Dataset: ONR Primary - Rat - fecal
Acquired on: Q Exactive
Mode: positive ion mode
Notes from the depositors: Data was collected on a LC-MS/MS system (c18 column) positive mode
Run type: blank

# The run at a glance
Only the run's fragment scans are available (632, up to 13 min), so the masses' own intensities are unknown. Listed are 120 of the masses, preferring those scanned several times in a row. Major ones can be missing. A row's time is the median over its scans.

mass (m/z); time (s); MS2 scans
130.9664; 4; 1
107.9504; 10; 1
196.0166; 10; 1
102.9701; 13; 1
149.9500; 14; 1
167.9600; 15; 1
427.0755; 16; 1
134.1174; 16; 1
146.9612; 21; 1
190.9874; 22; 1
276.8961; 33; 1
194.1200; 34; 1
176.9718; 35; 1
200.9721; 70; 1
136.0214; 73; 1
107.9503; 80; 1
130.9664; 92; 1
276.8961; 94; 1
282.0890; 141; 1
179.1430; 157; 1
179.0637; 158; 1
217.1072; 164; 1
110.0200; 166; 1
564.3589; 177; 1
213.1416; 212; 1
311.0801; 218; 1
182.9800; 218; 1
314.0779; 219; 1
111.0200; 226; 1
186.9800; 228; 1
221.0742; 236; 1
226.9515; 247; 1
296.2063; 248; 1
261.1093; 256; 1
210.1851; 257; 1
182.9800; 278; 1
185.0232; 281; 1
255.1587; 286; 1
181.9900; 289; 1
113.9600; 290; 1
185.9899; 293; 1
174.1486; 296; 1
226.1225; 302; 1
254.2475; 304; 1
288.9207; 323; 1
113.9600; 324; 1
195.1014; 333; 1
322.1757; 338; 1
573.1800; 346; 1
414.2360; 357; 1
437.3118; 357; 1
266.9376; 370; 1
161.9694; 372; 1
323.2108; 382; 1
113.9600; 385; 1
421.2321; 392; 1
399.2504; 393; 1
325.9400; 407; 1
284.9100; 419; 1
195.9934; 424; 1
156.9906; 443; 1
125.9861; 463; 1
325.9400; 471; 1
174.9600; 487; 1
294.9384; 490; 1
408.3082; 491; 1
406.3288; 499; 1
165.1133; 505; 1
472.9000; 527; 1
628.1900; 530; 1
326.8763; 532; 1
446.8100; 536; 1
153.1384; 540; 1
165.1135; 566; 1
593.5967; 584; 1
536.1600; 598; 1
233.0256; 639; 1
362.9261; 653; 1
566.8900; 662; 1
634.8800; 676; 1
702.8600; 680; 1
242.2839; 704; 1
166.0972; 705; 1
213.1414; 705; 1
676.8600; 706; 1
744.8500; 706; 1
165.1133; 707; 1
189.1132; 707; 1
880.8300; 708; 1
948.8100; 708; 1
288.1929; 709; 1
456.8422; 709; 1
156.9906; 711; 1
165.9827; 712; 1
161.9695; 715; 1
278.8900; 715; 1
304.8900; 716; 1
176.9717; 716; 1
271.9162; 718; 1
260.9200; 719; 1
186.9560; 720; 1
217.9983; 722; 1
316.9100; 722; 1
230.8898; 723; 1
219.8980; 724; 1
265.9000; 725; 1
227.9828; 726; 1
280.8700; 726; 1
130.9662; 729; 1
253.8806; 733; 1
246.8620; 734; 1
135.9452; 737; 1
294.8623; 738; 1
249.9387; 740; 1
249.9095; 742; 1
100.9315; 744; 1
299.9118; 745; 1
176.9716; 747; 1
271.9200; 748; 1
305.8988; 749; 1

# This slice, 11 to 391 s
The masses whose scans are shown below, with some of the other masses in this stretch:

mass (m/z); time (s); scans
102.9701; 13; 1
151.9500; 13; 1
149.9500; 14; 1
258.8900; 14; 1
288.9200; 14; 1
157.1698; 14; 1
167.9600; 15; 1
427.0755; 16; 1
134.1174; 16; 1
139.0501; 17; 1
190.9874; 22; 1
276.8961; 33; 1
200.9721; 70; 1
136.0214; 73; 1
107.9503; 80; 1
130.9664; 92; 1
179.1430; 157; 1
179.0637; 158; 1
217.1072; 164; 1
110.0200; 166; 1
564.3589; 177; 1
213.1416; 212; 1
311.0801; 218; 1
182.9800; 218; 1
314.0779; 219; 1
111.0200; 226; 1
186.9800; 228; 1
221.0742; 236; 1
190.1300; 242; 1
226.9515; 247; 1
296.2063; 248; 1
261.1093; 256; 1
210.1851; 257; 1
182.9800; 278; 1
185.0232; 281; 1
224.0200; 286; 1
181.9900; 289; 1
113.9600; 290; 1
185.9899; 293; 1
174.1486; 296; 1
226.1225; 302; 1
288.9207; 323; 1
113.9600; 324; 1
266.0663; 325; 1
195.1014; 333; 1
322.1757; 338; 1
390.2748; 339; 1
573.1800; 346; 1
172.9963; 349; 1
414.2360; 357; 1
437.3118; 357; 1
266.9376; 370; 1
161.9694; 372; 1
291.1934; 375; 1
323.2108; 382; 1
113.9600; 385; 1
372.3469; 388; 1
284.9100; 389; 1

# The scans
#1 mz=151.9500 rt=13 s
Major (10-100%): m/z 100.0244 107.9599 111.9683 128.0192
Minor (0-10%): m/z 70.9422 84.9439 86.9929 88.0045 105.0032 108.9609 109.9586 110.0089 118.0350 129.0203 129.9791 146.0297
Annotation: Likely inorganic or metal-containing ion. This scan alone may not settle the call.

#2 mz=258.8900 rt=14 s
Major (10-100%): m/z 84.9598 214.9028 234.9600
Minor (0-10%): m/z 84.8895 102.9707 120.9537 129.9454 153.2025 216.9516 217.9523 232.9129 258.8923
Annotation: Likely inorganic or metal-containing ion.

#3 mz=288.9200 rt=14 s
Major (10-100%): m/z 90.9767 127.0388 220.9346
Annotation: Likely inorganic or metal-containing ion.

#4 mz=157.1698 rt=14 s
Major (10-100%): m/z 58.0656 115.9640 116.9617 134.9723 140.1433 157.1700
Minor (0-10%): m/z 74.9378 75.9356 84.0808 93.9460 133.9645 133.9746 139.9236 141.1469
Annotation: Composition C9H21N2+; not identified further. This scan alone may not settle the call.
Chance of each structure for C9H20N2 [M+H]+: 4-Amino-2,2,6,6-tetramethylpyridine, CC1(C)CC(N)CC(C)(C)N1 0.47; none of these 0.53
Annotated peaks: 58.0656 C3H8N+ (C6H13N lost); 140.1433 C9H18N+ (NH3 lost); 157.1700 precursor

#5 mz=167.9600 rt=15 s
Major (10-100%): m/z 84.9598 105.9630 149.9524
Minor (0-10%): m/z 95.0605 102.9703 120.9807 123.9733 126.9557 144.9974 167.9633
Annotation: Likely inorganic or metal-containing ion.

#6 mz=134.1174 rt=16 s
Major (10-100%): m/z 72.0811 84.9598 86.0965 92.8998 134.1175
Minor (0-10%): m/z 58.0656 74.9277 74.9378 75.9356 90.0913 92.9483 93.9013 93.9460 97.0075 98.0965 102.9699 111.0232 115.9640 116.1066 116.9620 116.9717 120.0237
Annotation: Composition C6H16NO2+; not identified further.

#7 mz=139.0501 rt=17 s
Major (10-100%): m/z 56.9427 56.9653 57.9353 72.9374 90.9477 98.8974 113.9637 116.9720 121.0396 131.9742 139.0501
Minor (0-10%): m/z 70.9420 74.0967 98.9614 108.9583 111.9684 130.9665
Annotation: Composition C6H7N2O2+; not identified further. Some main peaks are unassigned, so the spectrum may be mixed.

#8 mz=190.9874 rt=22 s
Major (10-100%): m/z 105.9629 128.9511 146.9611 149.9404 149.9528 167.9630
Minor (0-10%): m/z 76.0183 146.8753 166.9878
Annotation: Likely inorganic or metal-containing ion.

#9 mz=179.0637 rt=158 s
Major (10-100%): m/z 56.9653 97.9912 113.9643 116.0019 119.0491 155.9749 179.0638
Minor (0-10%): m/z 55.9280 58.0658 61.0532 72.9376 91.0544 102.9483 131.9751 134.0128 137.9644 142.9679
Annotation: No annotation.

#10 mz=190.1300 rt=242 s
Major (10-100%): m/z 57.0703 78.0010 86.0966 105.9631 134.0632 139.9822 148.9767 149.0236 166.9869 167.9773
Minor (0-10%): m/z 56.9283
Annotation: Not annotated.

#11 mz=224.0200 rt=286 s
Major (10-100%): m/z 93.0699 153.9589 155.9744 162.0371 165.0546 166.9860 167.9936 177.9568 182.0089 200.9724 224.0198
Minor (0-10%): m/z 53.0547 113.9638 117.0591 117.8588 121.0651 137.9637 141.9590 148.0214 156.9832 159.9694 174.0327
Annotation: Likely inorganic or metal-containing ion.

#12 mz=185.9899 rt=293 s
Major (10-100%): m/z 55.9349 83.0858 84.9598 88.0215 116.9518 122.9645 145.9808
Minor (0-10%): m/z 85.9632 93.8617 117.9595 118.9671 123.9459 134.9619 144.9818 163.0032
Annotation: Likely inorganic or metal-containing ion.

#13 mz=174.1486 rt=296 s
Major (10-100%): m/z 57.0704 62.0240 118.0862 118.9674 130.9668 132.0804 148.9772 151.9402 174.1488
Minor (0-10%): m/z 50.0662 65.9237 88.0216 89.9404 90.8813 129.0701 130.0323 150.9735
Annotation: Ion C9H20NO2+, likely [M+H]+ of C9H19NO2; structure open.

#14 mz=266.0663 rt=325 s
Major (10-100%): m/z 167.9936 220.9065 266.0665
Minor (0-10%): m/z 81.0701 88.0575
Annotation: [M+H]+ of C13H15NOS2, probably 2-(1,3-benzothiazol-2-ylsulfanyl)cyclohexan-1-ol, OC1CCCCC1Sc1nc2ccccc2s1.
Chance of each structure for C13H15NOS2 [M+H]+: 2-(1,3-benzothiazol-2-ylsulfanyl)cyclohexan-1-ol, OC1CCCCC1Sc1nc2ccccc2s1 0.70; none of these 0.30
Annotated peaks: 81.0701 C6H9+; 167.9936 C7H6NS2+ (piece *Sc1nc2ccccc2s1); 266.0665 precursor

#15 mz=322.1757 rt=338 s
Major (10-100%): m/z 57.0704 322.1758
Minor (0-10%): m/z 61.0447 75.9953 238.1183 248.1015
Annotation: Ion C16H24N3O4+, likely [M+H]+ of C16H23N3O4; structure open.
Annotated peaks: 57.0704 C4H9+; 238.1183 C11H16N3O3+ (C5H8O lost); 322.1758 precursor

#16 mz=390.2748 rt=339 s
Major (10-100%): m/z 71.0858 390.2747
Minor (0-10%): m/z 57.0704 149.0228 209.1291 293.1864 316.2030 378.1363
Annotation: Tentative composition C22H36N3O3+.
Annotated peaks: 57.0704 C4H9+; 71.0858 C5H11+; 149.0228 C8H5O3+; 209.1291 C11H17N2O2+; 293.1864 C16H25N2O3+ (C6H11N lost); 316.2030 C18H26N3O2+ (C4H10O lost); 390.2747 precursor

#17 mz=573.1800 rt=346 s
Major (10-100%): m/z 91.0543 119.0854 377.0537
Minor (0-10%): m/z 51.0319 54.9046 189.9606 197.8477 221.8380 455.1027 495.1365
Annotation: Ranked ion formulas (unconfirmed): C23H34NaO15+, score 0.14.

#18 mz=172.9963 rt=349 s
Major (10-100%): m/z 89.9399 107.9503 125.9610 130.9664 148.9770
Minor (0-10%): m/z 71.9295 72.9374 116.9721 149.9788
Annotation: Likely inorganic or metal-containing ion.

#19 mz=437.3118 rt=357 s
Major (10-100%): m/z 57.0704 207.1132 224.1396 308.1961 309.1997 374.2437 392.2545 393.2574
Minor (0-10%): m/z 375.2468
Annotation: Ranked ion formulas (unconfirmed): C23H41N4O4+, score 0.58. Top candidate: [M+H]+ of C23H40N4O4. Under C23H41N4O4+: peaks explained: 392.2545 C21H34N3O4+, 374.2437 C21H32N3O3+, 308.1961 C16H26N3O3+, 224.1396 C11H18N3O2+, 207.1132 C11H15N2O2+, 57.0704 C4H9+. Precursor loses C2H7N to 392.2545.

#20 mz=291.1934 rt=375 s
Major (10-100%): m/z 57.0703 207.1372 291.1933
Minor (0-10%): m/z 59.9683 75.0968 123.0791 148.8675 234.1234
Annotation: Tentative composition C16H28NaO3+. Another ion of the same compound would help confirm this.
Annotated peaks: 57.0703 C4H9+; 123.0791 C6H12NaO+; 207.1372 C13H19O2+; 291.1933 precursor

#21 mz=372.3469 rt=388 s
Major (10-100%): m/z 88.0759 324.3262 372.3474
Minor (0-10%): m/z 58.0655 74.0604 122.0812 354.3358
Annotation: [M+H]+ of C22H45NO3; a weak lead is N,N-bis(2-hydroxyethyl)octadec-9-en-1-amine oxide, CCCCCCCCC=CCCCCCCCC[N+]([O-])(CCO)CCO or something close to it.
Annotated peaks: 58.0655 C3H8N+; 74.0604 C3H8NO+; 88.0759 C4H10NO+; 122.0812 C4H12NO3+; 324.3262 C21H42NO+ (CH4O2 lost); 354.3358 C22H44NO2+ (H2O lost); 372.3474 precursor

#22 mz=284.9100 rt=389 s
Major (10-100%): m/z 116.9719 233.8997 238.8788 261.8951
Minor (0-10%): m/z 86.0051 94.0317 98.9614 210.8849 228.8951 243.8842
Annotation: Likely inorganic or metal-containing ion.

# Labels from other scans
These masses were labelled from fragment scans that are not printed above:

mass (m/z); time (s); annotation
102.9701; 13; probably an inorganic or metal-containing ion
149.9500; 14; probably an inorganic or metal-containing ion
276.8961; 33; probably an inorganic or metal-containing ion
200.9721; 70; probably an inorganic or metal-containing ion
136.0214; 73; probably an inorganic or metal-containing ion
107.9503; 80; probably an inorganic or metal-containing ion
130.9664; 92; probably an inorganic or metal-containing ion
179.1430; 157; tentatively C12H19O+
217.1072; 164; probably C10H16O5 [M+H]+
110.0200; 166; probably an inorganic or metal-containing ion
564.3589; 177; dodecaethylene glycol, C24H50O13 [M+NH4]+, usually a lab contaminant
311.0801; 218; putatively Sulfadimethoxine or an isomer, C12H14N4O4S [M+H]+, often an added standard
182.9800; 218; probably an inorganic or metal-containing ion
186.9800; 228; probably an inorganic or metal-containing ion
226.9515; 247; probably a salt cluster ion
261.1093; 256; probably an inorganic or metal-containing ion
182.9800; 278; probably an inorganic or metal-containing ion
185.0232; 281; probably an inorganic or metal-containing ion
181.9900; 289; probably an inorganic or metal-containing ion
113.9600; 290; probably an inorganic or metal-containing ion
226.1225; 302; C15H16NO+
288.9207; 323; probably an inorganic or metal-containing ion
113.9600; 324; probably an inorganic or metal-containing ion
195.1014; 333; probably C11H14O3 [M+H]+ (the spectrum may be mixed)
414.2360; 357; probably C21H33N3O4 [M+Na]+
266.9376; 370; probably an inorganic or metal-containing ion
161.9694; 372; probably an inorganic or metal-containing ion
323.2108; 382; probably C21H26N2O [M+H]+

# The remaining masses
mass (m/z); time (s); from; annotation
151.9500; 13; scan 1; probably an inorganic or metal-containing ion
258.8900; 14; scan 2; probably an inorganic or metal-containing ion
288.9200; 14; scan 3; probably an inorganic or metal-containing ion
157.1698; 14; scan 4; probably C9H21N2+
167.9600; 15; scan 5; probably an inorganic or metal-containing ion
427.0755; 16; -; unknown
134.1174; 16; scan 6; probably C6H16NO2+
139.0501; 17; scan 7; probably C6H7N2O2+ (the spectrum may be mixed)
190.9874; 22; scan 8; probably an inorganic or metal-containing ion
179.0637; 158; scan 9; unknown
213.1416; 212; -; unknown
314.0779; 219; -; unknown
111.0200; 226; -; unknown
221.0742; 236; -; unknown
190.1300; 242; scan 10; unknown
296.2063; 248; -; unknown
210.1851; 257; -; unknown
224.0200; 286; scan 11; probably an inorganic or metal-containing ion
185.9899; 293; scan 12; probably an inorganic or metal-containing ion
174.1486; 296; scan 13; probably C9H19NO2 [M+H]+
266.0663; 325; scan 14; likely 2-(1,3-benzothiazol-2-ylsulfanyl)cyclohexan-1-ol, C13H15NOS2 [M+H]+, usually a lab contaminant
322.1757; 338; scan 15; probably C16H23N3O4 [M+H]+
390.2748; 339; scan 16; tentatively C22H36N3O3+
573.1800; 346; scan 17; unknown
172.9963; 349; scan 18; probably an inorganic or metal-containing ion
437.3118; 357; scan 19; unknown
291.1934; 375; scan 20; tentatively C16H28NaO3+
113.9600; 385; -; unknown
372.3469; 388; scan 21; tentatively N,N-bis(2-hydroxyethyl)octadec-9-en-1-amine oxide or an isomer, C22H45NO3 [M+H]+, usually a lab contaminant
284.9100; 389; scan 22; probably an inorganic or metal-containing ion